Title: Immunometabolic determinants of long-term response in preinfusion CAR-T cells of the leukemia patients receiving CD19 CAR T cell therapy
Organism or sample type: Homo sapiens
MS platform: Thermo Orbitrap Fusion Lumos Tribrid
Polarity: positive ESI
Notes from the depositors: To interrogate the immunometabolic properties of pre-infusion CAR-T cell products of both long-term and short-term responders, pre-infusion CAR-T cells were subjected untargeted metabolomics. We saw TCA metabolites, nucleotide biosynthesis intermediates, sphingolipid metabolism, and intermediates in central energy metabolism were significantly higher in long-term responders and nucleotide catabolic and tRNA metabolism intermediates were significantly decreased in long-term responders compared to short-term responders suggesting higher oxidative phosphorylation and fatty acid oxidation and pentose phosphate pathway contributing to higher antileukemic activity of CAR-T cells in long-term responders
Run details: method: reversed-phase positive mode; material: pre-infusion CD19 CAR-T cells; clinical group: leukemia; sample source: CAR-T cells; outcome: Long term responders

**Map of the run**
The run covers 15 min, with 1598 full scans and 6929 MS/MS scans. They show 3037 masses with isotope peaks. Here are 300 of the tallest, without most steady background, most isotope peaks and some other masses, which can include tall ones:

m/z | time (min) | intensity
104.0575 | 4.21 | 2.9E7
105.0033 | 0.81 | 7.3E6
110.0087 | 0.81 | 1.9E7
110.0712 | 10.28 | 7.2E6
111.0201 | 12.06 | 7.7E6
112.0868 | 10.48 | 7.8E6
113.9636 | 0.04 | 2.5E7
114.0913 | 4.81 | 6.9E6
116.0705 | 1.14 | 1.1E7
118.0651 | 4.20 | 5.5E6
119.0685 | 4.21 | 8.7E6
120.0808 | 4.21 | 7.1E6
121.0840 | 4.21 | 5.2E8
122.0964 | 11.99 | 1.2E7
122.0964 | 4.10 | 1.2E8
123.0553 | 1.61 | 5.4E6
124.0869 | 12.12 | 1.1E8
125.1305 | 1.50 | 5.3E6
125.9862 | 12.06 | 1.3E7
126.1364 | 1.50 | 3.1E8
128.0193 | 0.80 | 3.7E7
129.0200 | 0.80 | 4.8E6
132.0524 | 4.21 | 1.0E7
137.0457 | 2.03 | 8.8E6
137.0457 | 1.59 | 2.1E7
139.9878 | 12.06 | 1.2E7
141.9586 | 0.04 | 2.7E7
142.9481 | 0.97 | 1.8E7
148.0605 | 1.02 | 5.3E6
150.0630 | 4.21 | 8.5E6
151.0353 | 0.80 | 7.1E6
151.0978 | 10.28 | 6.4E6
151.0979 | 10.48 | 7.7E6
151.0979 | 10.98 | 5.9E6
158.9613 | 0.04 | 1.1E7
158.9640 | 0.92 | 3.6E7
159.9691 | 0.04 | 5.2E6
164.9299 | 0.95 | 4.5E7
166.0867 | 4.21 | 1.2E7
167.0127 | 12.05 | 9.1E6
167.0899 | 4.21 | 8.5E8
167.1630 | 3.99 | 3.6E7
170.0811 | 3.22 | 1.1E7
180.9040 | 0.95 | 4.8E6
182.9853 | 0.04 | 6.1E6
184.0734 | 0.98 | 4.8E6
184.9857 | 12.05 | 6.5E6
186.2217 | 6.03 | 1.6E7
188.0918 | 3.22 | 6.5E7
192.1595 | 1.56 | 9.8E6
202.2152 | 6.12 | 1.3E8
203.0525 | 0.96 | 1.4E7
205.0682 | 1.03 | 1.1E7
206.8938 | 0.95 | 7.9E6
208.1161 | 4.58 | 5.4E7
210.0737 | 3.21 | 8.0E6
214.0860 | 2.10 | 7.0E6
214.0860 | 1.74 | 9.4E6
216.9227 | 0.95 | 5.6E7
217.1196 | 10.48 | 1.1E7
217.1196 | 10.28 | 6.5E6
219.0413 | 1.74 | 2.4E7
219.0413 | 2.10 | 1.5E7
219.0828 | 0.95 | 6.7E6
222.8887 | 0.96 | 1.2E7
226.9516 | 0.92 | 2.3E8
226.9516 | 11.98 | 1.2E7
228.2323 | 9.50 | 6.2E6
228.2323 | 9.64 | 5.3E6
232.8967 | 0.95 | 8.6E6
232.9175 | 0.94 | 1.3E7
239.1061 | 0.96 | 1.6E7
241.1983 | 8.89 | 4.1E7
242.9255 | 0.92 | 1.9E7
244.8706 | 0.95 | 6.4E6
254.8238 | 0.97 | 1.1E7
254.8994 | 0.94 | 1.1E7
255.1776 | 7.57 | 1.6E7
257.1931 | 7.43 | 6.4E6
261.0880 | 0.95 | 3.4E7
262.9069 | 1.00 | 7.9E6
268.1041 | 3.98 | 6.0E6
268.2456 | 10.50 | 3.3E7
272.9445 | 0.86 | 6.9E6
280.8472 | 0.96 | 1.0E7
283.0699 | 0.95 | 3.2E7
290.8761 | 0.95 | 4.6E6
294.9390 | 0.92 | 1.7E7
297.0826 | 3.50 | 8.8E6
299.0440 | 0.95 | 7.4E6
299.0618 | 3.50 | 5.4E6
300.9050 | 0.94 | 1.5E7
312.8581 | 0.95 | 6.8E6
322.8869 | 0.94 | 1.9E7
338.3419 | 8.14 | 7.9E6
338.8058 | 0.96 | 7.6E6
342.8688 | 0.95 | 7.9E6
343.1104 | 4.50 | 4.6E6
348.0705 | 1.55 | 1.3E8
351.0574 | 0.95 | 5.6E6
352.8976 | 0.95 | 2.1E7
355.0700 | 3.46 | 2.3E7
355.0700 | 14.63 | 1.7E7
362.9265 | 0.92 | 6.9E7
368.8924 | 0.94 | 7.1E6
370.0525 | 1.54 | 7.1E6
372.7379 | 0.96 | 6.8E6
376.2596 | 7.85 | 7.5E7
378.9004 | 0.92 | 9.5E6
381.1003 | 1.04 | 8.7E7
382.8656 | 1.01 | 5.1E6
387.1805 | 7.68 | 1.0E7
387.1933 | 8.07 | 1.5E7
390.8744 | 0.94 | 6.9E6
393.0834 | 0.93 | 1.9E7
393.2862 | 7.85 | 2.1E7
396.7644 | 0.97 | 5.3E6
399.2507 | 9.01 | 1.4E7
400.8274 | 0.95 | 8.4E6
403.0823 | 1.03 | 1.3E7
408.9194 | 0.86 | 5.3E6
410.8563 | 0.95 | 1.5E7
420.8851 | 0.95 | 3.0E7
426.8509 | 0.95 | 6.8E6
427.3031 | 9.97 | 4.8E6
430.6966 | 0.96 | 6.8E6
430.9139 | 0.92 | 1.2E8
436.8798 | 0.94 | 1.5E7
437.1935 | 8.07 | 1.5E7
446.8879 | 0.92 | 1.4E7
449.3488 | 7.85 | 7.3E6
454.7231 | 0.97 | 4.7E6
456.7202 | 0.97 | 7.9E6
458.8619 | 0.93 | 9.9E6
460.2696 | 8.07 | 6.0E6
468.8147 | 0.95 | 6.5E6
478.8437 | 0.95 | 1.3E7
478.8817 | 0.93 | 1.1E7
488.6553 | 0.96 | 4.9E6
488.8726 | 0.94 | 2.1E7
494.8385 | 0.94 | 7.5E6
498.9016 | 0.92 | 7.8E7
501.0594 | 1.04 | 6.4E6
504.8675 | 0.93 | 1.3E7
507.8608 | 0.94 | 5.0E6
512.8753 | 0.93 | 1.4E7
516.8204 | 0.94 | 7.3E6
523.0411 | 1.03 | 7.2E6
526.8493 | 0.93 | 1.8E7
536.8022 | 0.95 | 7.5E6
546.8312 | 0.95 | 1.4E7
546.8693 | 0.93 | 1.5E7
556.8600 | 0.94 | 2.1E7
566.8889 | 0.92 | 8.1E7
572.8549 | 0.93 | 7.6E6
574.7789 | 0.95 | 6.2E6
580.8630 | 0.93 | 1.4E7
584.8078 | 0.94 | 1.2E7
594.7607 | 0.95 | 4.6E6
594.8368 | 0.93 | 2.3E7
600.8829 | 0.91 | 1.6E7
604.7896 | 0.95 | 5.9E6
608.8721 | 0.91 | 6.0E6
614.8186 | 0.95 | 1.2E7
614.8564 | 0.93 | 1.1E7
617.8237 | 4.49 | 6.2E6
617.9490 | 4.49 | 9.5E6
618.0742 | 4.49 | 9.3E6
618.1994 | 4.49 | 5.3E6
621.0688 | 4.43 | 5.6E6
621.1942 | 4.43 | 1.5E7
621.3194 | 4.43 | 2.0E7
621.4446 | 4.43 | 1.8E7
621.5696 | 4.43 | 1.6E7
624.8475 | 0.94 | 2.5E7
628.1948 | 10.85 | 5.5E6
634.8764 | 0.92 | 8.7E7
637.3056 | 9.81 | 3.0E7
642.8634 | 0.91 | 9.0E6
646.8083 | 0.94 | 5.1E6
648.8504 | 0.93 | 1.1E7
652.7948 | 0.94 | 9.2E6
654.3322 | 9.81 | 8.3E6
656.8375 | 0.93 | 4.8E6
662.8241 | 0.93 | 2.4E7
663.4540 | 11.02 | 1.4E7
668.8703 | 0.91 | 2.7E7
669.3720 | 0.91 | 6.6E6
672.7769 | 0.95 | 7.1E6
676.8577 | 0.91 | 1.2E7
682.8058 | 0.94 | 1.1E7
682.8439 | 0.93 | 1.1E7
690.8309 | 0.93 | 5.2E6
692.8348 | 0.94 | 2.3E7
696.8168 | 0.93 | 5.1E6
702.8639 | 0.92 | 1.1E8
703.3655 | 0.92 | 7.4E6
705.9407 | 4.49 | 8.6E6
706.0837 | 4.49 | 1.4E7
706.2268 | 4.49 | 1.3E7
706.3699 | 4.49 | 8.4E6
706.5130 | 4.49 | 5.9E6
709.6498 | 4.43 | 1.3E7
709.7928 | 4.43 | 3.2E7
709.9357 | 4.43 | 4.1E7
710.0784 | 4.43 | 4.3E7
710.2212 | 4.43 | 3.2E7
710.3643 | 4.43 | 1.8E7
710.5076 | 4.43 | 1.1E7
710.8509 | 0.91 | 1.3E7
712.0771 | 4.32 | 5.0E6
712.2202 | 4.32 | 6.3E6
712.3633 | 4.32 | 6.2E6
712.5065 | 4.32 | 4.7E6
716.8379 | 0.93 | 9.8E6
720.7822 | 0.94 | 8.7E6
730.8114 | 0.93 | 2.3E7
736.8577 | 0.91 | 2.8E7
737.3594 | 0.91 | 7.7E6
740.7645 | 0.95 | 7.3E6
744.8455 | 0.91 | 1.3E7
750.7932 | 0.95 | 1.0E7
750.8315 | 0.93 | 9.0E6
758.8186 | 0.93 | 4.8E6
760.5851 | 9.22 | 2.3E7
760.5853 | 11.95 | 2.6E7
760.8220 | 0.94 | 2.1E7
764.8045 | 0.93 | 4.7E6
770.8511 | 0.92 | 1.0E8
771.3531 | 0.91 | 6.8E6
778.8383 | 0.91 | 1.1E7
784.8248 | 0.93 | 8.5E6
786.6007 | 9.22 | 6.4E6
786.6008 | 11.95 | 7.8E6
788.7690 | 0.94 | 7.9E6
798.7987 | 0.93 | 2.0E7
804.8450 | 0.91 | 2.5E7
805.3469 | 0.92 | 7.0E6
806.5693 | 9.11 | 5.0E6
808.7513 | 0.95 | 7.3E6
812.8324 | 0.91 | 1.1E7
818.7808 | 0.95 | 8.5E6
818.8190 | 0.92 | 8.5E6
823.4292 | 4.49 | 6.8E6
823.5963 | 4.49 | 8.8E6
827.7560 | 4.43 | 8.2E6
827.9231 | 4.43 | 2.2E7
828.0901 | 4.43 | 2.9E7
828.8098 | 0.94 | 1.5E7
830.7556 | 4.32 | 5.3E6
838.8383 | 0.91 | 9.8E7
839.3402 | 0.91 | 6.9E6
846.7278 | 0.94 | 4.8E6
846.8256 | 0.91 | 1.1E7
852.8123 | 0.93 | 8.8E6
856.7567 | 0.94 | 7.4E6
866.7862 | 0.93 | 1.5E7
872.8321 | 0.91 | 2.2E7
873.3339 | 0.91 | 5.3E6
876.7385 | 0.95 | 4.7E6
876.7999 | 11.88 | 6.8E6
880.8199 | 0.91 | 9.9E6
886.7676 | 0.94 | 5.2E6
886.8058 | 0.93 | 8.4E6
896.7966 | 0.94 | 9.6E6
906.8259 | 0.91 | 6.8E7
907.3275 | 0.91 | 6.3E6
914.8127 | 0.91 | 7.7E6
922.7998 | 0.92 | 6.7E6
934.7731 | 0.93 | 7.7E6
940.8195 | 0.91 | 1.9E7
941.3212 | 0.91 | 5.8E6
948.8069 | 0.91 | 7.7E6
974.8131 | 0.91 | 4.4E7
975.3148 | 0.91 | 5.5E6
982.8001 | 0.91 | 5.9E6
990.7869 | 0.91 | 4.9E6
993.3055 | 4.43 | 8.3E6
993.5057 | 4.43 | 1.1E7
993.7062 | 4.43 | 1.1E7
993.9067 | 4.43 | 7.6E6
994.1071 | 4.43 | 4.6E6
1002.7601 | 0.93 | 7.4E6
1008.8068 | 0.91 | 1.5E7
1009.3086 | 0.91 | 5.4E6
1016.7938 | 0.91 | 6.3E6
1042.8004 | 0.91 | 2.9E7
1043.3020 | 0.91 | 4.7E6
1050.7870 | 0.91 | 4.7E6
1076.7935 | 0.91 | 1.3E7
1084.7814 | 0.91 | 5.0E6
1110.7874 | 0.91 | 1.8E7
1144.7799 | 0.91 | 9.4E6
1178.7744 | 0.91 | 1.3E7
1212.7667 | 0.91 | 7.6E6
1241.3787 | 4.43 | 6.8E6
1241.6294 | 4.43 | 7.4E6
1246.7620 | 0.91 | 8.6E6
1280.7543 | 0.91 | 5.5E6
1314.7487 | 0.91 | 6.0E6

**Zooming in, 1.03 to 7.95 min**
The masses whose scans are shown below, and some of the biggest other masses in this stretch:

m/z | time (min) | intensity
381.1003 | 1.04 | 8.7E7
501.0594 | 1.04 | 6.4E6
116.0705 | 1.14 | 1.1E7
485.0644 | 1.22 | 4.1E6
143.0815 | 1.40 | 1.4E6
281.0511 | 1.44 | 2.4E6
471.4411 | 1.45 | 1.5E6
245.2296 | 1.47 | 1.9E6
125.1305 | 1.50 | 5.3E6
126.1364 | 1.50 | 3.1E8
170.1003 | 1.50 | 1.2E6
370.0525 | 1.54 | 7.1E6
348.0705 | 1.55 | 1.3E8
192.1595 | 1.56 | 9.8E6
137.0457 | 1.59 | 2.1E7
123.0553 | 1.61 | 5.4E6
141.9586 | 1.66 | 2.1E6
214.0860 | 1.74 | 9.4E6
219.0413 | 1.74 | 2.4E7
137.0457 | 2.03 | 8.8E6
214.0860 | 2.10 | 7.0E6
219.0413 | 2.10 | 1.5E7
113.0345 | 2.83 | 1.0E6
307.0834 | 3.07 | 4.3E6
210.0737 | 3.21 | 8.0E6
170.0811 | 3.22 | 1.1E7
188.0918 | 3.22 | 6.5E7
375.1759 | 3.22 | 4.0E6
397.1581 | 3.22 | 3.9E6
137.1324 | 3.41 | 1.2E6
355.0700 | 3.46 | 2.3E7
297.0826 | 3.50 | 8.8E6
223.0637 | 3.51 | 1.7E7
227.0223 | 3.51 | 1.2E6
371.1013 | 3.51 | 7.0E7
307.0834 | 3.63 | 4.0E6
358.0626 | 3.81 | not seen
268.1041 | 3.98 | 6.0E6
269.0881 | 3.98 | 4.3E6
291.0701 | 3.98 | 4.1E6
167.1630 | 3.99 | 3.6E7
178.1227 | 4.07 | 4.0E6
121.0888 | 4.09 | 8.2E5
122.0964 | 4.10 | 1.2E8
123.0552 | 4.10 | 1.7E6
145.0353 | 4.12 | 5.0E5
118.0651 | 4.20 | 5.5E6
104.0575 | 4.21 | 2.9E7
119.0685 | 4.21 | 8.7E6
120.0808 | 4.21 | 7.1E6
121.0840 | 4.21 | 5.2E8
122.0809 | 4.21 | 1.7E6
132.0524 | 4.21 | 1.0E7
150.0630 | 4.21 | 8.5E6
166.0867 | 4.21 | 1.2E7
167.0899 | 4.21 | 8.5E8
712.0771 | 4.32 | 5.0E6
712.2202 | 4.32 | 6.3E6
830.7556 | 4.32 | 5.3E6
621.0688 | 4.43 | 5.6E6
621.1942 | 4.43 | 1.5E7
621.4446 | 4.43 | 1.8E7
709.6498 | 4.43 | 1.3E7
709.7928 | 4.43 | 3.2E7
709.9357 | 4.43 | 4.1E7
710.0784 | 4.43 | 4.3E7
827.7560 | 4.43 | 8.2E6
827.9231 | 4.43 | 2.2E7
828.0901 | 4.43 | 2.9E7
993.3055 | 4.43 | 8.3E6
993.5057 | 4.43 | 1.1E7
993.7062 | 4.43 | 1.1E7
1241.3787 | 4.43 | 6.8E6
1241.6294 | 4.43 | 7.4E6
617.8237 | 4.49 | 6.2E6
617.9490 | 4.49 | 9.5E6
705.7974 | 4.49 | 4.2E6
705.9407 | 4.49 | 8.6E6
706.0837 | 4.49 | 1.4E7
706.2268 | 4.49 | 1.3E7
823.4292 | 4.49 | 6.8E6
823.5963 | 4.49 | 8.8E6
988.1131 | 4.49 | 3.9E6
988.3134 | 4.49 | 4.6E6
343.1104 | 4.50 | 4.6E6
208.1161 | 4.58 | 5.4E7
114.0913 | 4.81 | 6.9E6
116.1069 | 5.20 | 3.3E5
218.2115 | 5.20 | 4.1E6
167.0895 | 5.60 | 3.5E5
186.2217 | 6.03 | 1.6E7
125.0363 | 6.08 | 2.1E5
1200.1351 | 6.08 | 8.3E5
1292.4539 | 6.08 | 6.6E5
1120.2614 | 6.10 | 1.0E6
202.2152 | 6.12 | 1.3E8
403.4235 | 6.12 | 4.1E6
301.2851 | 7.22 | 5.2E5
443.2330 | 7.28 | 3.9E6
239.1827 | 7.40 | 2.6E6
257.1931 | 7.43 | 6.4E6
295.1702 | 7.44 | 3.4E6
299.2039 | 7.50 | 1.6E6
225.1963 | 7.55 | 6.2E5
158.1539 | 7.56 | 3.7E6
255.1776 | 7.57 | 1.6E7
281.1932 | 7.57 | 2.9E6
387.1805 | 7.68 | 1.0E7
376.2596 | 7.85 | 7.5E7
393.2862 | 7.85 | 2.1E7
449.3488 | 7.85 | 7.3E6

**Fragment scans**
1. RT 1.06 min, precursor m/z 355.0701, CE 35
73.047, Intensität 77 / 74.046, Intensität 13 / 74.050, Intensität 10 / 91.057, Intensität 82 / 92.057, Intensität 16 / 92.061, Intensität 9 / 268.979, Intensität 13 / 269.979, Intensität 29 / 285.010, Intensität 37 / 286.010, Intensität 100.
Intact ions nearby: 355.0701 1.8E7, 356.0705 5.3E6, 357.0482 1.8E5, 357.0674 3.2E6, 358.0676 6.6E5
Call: Likely siloxane background ion. This scan alone may not settle the call.

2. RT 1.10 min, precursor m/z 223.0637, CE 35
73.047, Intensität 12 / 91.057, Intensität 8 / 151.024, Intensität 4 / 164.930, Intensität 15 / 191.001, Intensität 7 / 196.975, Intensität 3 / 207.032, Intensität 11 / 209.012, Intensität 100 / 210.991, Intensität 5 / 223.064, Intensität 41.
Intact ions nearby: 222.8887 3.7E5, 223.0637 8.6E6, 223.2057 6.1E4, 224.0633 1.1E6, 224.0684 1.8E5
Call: Likely metal adduct ion.

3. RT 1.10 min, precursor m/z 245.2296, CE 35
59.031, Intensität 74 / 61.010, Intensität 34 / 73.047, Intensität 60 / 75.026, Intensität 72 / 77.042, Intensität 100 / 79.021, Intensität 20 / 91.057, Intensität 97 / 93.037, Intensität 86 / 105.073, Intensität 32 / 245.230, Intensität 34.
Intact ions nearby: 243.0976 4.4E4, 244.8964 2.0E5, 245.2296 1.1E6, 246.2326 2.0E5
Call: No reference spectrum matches. No confident formula.

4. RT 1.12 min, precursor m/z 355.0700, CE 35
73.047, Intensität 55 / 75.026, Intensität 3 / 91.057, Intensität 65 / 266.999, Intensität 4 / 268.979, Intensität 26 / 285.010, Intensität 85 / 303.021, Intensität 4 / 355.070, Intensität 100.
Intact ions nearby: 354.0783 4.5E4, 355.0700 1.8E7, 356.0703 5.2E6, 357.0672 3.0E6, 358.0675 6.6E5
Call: Likely siloxane background ion.

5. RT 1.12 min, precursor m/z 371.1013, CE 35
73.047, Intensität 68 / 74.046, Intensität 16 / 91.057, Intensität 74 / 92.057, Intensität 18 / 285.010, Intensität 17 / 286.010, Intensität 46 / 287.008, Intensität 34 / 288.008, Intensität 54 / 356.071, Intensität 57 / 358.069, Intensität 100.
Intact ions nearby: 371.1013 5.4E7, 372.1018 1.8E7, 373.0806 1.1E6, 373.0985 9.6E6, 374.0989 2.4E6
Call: Likely metal adduct ion.

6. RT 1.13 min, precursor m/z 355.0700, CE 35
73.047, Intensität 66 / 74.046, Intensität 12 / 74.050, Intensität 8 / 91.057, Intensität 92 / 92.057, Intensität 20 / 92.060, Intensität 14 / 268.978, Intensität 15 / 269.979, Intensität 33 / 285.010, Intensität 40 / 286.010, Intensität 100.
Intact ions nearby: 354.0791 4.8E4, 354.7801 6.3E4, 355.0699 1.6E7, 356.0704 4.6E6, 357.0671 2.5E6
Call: Likely siloxane background ion. This scan alone may not settle the call.

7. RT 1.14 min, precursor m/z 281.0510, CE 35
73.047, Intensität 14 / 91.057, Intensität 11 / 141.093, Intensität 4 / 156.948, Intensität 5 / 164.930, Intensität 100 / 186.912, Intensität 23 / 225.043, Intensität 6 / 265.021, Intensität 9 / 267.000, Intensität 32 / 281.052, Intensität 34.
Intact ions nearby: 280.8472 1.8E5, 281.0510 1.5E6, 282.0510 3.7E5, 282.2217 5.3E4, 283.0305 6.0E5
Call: Likely siloxane background ion.

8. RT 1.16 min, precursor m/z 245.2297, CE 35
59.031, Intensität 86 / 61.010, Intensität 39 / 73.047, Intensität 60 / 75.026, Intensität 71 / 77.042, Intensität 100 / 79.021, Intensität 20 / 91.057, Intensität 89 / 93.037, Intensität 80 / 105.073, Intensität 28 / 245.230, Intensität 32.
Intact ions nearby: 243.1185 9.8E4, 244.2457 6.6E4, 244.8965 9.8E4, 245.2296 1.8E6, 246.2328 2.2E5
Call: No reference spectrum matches. No confident formula.

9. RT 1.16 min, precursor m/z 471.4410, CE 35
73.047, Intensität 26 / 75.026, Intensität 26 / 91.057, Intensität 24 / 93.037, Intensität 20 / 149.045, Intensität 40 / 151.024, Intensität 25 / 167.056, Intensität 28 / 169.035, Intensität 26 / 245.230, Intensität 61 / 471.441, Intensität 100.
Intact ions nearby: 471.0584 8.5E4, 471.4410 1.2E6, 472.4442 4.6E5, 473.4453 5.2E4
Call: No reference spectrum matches. No confident formula.

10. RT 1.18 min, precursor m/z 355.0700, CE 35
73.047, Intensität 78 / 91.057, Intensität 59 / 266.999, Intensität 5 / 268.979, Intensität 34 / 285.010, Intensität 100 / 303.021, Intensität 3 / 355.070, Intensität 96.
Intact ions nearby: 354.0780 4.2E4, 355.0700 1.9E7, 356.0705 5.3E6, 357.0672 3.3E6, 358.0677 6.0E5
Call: Likely siloxane background ion.

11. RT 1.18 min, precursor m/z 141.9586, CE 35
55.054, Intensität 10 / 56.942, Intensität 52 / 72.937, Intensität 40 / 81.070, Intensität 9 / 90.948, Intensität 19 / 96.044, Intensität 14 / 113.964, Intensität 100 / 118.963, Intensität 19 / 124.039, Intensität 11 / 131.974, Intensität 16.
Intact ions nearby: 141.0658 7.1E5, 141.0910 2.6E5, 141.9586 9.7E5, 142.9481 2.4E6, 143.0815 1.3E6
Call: Likely iron adduct ion: FeC3H4NO2+.

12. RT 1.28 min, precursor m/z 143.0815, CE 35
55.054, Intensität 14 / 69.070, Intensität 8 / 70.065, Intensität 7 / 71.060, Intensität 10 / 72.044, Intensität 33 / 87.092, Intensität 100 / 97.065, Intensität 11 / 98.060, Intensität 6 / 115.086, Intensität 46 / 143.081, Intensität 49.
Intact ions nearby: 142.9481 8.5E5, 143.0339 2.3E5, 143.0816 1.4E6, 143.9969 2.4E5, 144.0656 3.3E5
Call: The ion is C6H11N2O2+.
Ranked candidates for C6H10N2O2 [M+H]+:
piperazine-1,4-dicarbaldehyde, O=CN1CCN(C=O)CC1, p=30%
Cyclo(-Ala-Ala), CC1NC(=O)C(C)NC1=O, p=6%
3-methyl-2-oxopiperazine-1-carbaldehyde, CC1NCCN(C=O)C1=O, p=4%
2-oxo-2-piperazin-1-ylacetaldehyde, O=CC(=O)N1CCNCC1, p=3%
1-ethylpiperazine-2,3-dione, CCN1CCNC(=O)C1=O, p=3%
none of these, p=54%
Annotated peaks:
55.054 C4H7+ loss of C2H4N2O2
69.070 C5H9+ loss of CH2N2O2
70.065 C4H8N+ loss of C2H3NO2
71.060 C3H7N2+ loss of C3H4O2
72.044 C3H6NO+ loss of C3H5NO
87.092 C4H11N2+ loss of C2O2
98.060 C5H8NO+ loss of CH3NO
115.086 C5H11N2O+ loss of CO
143.081 C6H11N2O2+ precursor

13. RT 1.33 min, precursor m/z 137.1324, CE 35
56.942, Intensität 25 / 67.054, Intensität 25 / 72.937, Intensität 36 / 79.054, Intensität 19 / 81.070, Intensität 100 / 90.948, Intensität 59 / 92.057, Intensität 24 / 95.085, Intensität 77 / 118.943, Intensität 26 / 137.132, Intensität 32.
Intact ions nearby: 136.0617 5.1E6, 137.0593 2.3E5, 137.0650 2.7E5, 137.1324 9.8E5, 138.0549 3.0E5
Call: The ion is C10H17+.
Annotated peaks:
67.054 C5H7+ loss of C5H10
79.054 C6H7+ loss of C4H10
81.070 C6H9+ loss of C4H8
95.085 C7H11+ loss of C3H6
137.132 C10H17+ precursor

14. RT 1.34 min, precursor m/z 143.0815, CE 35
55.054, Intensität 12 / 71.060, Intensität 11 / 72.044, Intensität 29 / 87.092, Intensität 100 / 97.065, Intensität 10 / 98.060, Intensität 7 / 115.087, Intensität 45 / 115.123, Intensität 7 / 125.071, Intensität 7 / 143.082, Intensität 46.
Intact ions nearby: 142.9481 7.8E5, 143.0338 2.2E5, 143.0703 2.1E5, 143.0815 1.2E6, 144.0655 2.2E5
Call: The ion is C6H11N2O2+.
Ranked candidates for C6H10N2O2 [M+H]+:
piperazine-1,4-dicarbaldehyde, O=CN1CCN(C=O)CC1, p=30%
Cyclo(-Ala-Ala), CC1NC(=O)C(C)NC1=O, p=6%
3-methyl-2-oxopiperazine-1-carbaldehyde, CC1NCCN(C=O)C1=O, p=4%
2-oxo-2-piperazin-1-ylacetaldehyde, O=CC(=O)N1CCNCC1, p=3%
1-ethylpiperazine-2,3-dione, CCN1CCNC(=O)C1=O, p=3%
none of these, p=54%
Annotated peaks:
55.054 C4H7+ loss of C2H4N2O2
71.060 C3H7N2+ loss of C3H4O2
72.044 C3H6NO+ loss of C3H5NO
87.092 C4H11N2+ loss of C2O2
98.060 C5H8NO+ loss of CH3NO
115.087 C5H11N2O+ loss of CO
125.071 C6H9N2O+ loss of H2O
143.082 C6H11N2O2+ precursor

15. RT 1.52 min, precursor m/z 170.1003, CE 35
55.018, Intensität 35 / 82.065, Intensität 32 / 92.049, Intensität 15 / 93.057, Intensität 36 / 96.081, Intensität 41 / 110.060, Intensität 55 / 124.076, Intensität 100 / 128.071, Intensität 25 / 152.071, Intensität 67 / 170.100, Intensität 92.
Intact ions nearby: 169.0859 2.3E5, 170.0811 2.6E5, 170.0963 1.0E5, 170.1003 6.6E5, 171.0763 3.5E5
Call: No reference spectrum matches. No confident formula. Low-mass fragments fit 96.081 C6H10N+, 82.065 C5H8N+.

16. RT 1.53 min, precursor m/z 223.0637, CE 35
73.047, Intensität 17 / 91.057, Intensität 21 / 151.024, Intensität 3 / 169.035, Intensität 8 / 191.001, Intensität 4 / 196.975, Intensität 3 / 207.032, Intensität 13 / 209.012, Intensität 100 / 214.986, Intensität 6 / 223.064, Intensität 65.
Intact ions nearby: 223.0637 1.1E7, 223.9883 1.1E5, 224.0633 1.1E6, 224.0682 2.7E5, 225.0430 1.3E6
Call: Likely metal adduct ion.

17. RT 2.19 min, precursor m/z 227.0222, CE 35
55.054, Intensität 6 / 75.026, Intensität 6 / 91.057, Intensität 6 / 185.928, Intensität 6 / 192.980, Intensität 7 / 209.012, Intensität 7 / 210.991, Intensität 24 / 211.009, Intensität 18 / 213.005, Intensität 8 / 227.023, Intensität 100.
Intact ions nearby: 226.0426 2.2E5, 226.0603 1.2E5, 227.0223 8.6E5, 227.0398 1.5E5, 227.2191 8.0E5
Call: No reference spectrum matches. No confident formula. Precursor loses H2O to 209.012. Low-mass fragments fit 55.054 C4H7+. The spectrum may be mixed.

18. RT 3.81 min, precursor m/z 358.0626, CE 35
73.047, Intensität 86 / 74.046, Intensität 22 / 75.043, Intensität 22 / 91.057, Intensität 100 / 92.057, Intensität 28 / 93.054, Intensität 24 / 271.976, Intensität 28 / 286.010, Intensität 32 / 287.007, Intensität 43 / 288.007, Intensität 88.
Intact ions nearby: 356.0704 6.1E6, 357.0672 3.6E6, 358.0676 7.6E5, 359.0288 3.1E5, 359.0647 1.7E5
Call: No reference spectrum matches. No confident formula. Low-mass fragments fit 93.054 C3H9O3+, 75.043 C3H7O2+.

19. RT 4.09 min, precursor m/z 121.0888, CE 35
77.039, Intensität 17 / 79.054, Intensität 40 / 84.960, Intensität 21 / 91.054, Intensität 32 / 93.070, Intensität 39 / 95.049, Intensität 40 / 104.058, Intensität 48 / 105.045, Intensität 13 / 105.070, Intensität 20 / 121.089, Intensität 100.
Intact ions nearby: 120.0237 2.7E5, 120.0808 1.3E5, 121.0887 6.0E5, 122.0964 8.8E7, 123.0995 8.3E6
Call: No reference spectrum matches. No confident formula. Low-mass fragments fit 105.070 C8H9+, 93.070 C7H9+, 91.054 C7H7+, 79.054 C6H7+, 77.039 C6H5+.

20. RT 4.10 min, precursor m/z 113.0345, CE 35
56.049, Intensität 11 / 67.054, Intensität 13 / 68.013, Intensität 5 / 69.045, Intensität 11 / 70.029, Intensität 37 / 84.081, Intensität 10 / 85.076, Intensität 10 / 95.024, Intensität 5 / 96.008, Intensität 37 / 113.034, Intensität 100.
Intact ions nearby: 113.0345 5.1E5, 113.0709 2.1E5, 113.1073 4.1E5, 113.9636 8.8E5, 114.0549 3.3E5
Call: Tentatively Uracil, O=c1cc[nH]c(=O)[nH]1 (C4H4N2O2, [M+H]+). The spectrum may be mixed.
Ranked candidates for C4H4N2O2 [M+H]+:
Uracil, O=c1cc[nH]c(=O)[nH]1, p=63%
none of these, p=37%
Annotated peaks:
68.013 C3H2NO+ loss of CH3NO
69.045 C3H5N2+ loss of CO2
70.029 C3H4NO+ loss of HNCO
95.024 C4H3N2O+ loss of H2O
96.008 C4H2NO2+ loss of NH3
113.034 C4H5N2O2+ precursor

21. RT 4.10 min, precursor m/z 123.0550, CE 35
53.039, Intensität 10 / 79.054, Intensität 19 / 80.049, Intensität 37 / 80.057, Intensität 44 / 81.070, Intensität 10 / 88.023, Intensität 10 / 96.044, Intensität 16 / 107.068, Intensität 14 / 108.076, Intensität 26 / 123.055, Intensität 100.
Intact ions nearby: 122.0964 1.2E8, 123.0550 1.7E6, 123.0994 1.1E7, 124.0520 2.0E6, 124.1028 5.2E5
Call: The ion is C6H7N2O+. The spectrum may be mixed.

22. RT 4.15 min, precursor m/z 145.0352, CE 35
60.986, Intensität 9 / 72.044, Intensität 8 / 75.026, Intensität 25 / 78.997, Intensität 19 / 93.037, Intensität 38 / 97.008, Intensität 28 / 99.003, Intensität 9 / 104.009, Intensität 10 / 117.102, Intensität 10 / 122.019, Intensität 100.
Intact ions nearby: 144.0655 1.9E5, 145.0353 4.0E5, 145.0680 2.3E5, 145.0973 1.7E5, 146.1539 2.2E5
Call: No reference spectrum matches. No confident formula. Low-mass fragments fit 72.044 C3H6NO+. The spectrum may be mixed.

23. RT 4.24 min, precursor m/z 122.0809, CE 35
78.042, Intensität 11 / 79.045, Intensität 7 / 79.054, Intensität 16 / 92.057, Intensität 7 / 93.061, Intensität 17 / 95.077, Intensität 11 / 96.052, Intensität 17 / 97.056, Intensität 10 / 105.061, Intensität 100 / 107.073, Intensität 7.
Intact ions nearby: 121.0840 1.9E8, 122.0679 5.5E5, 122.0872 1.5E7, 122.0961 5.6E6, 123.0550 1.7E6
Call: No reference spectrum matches. No confident formula. The spectrum may be mixed.

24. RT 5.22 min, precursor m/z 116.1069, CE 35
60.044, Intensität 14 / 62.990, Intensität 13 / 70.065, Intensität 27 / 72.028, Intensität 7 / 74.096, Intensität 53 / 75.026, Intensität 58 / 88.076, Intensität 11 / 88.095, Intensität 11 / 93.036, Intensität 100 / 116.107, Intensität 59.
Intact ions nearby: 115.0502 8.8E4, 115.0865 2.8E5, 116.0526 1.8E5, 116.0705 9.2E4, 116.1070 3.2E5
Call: Tentative composition C6H14NO+. The spectrum may be mixed.

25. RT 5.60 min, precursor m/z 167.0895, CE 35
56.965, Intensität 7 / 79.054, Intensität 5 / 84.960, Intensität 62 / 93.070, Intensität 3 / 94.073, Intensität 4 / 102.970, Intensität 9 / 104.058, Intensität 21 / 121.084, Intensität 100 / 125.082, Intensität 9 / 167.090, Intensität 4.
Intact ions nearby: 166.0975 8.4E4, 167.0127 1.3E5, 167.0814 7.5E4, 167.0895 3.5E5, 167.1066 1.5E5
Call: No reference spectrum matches. No confident formula. Precursor loses CH2O2 to 121.084. Low-mass fragments fit 125.082 C5H9N4+. The spectrum may be mixed.

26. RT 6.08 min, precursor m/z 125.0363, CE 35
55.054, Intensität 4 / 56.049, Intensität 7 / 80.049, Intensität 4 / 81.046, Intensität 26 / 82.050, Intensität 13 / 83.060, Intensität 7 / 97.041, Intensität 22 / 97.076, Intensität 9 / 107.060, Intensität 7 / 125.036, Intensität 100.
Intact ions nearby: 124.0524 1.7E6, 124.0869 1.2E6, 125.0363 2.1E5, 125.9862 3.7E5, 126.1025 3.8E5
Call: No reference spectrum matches. No confident formula. Precursor loses CO to 97.041, CO2 to 81.046. The spectrum may be mixed.

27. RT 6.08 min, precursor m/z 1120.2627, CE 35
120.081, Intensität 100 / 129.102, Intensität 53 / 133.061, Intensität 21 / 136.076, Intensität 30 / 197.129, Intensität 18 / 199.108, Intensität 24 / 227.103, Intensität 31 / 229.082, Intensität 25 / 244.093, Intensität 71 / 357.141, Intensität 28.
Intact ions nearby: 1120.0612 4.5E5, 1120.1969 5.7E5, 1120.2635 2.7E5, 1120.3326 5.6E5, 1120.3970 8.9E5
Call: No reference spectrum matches. No confident formula. Low-mass fragments fit 136.076 C8H10NO+, 129.102 C6H13N2O+, 120.081 C8H10N+. The spectrum may be mixed.

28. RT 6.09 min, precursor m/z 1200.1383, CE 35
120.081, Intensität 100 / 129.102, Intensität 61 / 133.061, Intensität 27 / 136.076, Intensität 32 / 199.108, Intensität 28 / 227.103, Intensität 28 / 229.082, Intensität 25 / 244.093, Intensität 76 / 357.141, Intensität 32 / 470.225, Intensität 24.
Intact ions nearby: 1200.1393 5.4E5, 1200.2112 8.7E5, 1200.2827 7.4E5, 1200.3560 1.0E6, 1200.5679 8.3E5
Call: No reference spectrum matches. No confident formula. Low-mass fragments fit 136.076 C8H10NO+, 129.102 C6H13N2O+, 120.081 C8H10N+. The spectrum may be mixed.

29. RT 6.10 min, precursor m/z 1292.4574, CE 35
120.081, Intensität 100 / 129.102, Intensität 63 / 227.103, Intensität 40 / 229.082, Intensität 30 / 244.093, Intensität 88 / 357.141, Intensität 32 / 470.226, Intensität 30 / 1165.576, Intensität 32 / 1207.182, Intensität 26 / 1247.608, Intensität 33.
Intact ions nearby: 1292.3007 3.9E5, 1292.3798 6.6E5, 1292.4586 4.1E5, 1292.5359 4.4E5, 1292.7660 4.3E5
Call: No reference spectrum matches. No confident formula. Low-mass fragments fit 129.102 C6H13N2O+, 120.081 C8H10N+. The spectrum may be mixed.

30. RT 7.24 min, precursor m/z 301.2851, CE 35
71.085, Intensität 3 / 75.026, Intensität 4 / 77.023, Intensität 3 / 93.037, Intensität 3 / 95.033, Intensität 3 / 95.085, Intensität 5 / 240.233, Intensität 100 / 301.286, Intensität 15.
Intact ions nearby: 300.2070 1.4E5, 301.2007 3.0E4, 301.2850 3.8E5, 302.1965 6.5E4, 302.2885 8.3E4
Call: Likely formula C17H36N2O2 ([M+H]+, ion C17H37N2O2+). This scan alone may not settle the call.
Ranked candidates for C17H36N2O2 [M+H]+:
lauramidopropyl dimethylamine oxide, CCCCCCCCCCCC(=O)NCCC[N+](C)(C)[O-], p=35%
none of these, p=65%
Annotated peaks:
95.085 C7H11+
240.233 C15H30NO+ loss of C2H7NO
301.286 C17H37N2O2+ precursor

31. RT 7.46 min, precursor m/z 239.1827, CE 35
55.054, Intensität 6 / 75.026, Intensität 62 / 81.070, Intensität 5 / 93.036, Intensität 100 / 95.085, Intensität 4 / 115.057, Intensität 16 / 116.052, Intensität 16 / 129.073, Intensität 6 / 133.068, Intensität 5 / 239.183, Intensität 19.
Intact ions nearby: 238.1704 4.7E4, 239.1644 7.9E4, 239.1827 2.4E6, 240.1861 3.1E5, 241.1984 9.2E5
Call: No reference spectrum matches. No confident formula. Low-mass fragments fit 81.070 C6H9+, 55.054 C4H7+.

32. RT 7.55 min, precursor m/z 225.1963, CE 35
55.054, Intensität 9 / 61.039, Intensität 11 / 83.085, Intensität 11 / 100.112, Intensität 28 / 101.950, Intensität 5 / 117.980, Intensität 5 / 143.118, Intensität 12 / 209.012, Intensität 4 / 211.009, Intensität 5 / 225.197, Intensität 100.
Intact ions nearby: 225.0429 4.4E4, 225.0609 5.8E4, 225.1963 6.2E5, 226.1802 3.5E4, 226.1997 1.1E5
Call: Tentatively Dicyclohexylurea, O=C(NC1CCCCC1)NC1CCCCC1 (C13H24N2O, [M+H]+). The call may need more than this one scan.
Ranked candidates for C13H24N2O [M+H]+:
Dicyclohexylurea, O=C(NC1CCCCC1)NC1CCCCC1, p=68%
none of these, p=32%
Annotated peaks:
55.054 C4H7+
83.085 C6H11+
100.112 C6H14N+
143.118 C7H15N2O+ loss of C6H10
225.197 C13H25N2O+ precursor

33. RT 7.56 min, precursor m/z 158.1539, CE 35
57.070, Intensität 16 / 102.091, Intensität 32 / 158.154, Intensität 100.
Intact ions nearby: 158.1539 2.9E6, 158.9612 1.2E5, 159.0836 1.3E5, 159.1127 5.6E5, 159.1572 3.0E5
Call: Likely formula C9H19NO ([M+H]+, ion C9H20NO+).
Annotated peaks:
57.070 C4H9+
102.091 C5H12NO+ loss of C4H8
158.154 C9H20NO+ precursor

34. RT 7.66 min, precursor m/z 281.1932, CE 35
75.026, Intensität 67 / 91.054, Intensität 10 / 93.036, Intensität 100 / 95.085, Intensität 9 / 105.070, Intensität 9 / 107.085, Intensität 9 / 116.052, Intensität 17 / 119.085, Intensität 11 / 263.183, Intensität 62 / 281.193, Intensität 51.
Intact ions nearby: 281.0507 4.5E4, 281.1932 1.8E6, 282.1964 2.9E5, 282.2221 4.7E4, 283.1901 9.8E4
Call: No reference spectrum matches. Ranked ion formulas (unconfirmed): C17H29OS+ 0.59. If C17H29OS+: assigned product ions: 263.183 C17H27S+, 119.085 C9H11+, 107.085 C8H11+, 105.070 C8H9+, 95.085 C7H11+, 93.036 C3H9OS+, 91.054 C7H7+, 75.026 C3H7S+. Precursor loses H2O to 263.183.

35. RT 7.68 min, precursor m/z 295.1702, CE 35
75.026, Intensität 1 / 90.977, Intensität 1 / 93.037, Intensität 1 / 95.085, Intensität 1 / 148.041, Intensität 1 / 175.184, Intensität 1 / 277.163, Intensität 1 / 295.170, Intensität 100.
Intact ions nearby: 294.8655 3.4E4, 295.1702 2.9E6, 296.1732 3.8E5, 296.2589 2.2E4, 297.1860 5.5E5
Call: Likely siloxane background ion. This scan alone may not settle the call.

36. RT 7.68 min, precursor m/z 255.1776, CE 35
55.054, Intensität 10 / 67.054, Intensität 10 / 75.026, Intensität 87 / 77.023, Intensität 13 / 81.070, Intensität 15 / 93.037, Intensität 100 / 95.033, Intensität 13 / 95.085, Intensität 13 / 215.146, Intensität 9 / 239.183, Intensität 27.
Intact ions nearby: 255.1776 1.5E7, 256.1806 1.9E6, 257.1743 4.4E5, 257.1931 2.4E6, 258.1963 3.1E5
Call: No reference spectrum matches. Ranked ion formulas (unconfirmed): C15H27OS+ 0.74. If C15H27OS+: assigned product ions: 215.146 C12H23OS+, 95.085 C7H11+, 93.037 C3H9OS+, 81.070 C6H9+, 75.026 C3H7S+, 67.054 C5H7+, 55.054 C4H7+.

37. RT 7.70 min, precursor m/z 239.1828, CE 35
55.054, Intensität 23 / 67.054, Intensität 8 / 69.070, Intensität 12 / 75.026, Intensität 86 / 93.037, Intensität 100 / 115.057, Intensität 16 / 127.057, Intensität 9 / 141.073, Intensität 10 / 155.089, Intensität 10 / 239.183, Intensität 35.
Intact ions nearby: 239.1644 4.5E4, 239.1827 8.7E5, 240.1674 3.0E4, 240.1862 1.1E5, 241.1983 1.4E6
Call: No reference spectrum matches. No confident formula. Low-mass fragments fit 69.070 C5H9+, 67.054 C5H7+, 55.054 C4H7+.

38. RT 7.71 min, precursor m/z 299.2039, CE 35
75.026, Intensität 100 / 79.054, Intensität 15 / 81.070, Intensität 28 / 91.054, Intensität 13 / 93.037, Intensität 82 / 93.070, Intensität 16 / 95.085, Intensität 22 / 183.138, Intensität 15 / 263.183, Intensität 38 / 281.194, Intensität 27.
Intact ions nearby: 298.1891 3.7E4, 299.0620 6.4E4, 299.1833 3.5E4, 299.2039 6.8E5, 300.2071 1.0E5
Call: Tentative composition C17H31O2S+.
Annotated peaks:
75.026 C3H7S+
79.054 C6H7+
81.070 C6H9+
91.054 C7H7+
93.037 C3H9OS+
93.070 C7H9+
95.085 C7H11+
183.138 C11H19O2+
263.183 C17H27S+ loss of 2 H2O
281.194 C17H29OS+ loss of H2O

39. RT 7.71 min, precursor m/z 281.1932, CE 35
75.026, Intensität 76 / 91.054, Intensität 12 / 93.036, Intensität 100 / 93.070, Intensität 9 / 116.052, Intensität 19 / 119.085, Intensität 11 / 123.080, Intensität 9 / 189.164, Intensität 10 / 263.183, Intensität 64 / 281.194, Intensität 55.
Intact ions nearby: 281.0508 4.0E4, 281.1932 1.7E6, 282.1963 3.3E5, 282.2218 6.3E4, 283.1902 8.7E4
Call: Comes out with scan 38, whose fragments include this mass, so it may be a piece broken off in the ion source. From this scan alone: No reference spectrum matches. Ranked ion formulas (unconfirmed): C17H29OS+ 0.57. If C17H29OS+: fragment formulas: 263.183 C17H27S+, 189.164 C14H21+, 123.080 C8H11O+, 119.085 C9H11+, 93.070 C7H9+, 93.036 C3H9OS+, 91.054 C7H7+, 75.026 C3H7S+. Precursor loses H2O to 263.183.

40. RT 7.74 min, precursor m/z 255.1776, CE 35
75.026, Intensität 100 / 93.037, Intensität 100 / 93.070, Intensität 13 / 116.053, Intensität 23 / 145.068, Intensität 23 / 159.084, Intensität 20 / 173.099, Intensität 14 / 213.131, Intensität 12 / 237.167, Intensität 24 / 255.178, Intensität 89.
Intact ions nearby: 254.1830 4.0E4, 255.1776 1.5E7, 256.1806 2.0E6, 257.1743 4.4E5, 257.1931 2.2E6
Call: The ion is best explained as C15H27OS+.
Annotated peaks:
75.026 C3H7S+
93.037 C3H9OS+
93.070 C7H9+
145.068 C7H13OS+
159.084 C8H15OS+ loss of C7H12
173.099 C9H17OS+ loss of C6H10
213.131 C12H21OS+ loss of C3H6
237.167 C15H25S+ loss of H2O
255.178 C15H27OS+ precursor

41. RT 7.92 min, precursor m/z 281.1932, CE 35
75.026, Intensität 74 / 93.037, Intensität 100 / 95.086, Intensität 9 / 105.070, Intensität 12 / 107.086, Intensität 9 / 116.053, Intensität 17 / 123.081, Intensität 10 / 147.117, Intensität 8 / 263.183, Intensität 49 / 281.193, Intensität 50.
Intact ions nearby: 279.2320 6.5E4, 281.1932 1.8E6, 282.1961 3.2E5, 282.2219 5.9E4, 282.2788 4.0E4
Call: This mass peaks at the same time as that of scan 38, whose fragments include this mass, so it may be a piece formed before the scan. From this scan alone: The ion is best explained as C17H29OS+.
Annotated peaks:
75.026 C3H7S+
93.037 C3H9OS+
95.086 C7H11+
105.070 C8H9+
107.086 C8H11+
123.081 C8H11O+
147.117 C11H15+
263.183 C17H27S+ loss of H2O
281.193 C17H29OS+ precursor

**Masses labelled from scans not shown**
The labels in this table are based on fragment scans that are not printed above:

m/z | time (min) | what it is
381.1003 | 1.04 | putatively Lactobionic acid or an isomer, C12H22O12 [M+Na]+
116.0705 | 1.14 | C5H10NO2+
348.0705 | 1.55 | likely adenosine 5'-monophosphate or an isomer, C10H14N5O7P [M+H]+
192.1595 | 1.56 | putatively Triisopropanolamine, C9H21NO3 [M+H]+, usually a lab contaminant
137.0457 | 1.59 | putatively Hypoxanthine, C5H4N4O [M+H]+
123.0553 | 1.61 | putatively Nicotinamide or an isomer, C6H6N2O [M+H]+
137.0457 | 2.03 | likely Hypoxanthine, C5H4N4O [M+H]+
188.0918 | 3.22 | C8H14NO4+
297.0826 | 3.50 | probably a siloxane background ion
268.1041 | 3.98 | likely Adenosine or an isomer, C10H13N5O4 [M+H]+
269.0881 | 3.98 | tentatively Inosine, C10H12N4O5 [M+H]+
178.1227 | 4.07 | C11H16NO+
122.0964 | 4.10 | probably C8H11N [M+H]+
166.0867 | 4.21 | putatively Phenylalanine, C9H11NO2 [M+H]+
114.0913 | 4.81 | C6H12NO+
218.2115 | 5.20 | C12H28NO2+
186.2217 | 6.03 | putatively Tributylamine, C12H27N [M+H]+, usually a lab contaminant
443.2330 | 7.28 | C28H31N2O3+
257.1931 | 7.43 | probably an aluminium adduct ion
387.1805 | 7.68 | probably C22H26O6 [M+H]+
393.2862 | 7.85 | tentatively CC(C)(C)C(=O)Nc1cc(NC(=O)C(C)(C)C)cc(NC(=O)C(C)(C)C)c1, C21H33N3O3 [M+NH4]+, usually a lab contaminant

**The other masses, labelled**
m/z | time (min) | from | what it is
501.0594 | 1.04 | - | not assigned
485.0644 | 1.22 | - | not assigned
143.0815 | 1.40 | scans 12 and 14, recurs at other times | C6H11N2O2+ (perhaps background, or a peak's tail)
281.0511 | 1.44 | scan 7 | probably a siloxane background ion
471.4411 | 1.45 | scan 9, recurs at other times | not assigned (perhaps background, or a peak's tail)
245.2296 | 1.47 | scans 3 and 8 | not assigned
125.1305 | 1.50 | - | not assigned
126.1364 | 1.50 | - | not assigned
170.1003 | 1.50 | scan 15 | not assigned
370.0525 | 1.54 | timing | probably [M+Na]+ of the molecule that gives 348.0705 (likely adenosine 5'-monophosphate or an isomer)
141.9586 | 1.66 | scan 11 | probably an iron adduct ion
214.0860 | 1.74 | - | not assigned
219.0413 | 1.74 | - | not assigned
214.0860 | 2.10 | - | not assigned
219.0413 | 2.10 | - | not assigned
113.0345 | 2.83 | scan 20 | tentatively Uracil, C4H4N2O2 [M+H]+ (the spectrum may be mixed)
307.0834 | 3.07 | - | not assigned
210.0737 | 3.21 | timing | probably [M+Na]+ of the molecule that gives 188.0918 (C8H13NO4)
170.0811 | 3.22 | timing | probably [M+H-H2O]+ of the molecule that gives 188.0918 (C8H13NO4)
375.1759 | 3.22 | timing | probably [2M+H]+ of the molecule that gives 188.0918 (C8H13NO4)
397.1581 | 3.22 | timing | probably [2M+Na]+ of the molecule that gives 188.0918 (C8H13NO4)
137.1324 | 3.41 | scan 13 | C10H17+
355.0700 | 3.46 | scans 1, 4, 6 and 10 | probably a siloxane background ion
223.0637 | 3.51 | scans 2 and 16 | probably a metal adduct ion
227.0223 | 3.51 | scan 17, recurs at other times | not assigned (perhaps background, or a peak's tail)
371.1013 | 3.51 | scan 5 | probably a metal adduct ion
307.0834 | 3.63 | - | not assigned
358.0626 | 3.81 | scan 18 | not assigned
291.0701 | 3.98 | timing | probably [M+Na]+ of the molecule that gives 269.0881 (tentatively Inosine)
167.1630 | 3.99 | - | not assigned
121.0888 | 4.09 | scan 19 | not assigned
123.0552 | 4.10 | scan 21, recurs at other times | probably C6H7N2O+ (the spectrum may be mixed) (perhaps background, or a peak's tail)
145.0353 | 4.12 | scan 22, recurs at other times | not assigned (perhaps background, or a peak's tail)
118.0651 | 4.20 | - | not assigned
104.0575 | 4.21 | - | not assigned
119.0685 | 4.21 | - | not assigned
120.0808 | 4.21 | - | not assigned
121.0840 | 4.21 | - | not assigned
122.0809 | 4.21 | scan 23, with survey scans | probably an isotope peak of 121.0840
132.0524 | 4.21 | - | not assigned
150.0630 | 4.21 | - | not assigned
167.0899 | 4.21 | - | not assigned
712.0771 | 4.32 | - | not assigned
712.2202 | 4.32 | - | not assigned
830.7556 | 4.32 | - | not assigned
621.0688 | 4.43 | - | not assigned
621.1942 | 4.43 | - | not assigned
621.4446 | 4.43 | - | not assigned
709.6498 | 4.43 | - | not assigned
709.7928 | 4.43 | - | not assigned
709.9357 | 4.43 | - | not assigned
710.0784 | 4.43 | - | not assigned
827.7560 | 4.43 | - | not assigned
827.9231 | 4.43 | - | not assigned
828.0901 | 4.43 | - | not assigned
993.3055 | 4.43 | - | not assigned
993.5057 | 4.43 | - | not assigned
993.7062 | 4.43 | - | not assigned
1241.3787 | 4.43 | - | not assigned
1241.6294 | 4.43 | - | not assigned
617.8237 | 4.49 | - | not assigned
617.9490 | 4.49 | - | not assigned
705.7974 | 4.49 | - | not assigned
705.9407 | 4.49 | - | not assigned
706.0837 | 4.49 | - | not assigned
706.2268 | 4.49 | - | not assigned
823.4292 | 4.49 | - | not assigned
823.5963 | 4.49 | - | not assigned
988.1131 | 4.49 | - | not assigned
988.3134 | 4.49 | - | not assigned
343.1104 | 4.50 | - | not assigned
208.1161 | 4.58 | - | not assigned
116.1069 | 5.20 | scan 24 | tentatively C6H14NO+ (the spectrum may be mixed)
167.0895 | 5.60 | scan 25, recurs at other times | not assigned (perhaps background, or a peak's tail)
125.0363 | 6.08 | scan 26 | not assigned
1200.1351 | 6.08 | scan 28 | not assigned
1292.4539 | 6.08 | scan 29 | not assigned
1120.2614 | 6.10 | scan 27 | not assigned
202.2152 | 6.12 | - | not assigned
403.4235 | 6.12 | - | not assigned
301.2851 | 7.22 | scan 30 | probably C17H36N2O2 [M+H]+
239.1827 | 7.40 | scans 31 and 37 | not assigned
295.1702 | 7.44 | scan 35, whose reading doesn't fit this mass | not assigned
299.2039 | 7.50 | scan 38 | tentatively C17H31O2S+
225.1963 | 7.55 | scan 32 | tentatively Dicyclohexylurea, C13H24N2O [M+H]+, usually a lab contaminant
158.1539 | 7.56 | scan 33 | probably C9H19NO [M+H]+
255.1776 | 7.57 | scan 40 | C15H27OS+
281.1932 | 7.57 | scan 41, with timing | C17H29OS+, probably an in-source fragment of the molecule that gives 299.2039 (tentatively C17H31O2S+)
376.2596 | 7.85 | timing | probably [M+H]+ of the molecule that gives 393.2862 (C21H33N3O3), usually a lab contaminant
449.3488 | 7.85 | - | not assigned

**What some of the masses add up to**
- At 1.55 min, 2 masses probably come from one molecule, likely adenosine 5'-monophosphate or an isomer (C10H14N5O7P): 348.0705 [M+H]+ and 370.0525 [M+Na]+.
- At 3.22 min, 5 masses probably come from one molecule, C8H13NO4: 188.0918 [M+H]+, 210.0737 [M+Na]+, 170.0811 [M+H-H2O]+, 375.1759 [2M+H]+ and 397.1581 [2M+Na]+.
- At 3.98 min, 2 masses probably come from one molecule, tentatively Inosine (C10H12N4O5): 269.0881 [M+H]+ and 291.0701 [M+Na]+.
- At 7.85 min, 2 masses probably come from one molecule, tentatively CC(C)(C)C(=O)Nc1cc(NC(=O)C(C)(C)C)cc(NC(=O)C(C)(C)C)c1 (C21H33N3O3), usually a lab contaminant: 393.2862 [M+NH4]+ and 376.2596 [M+H]+.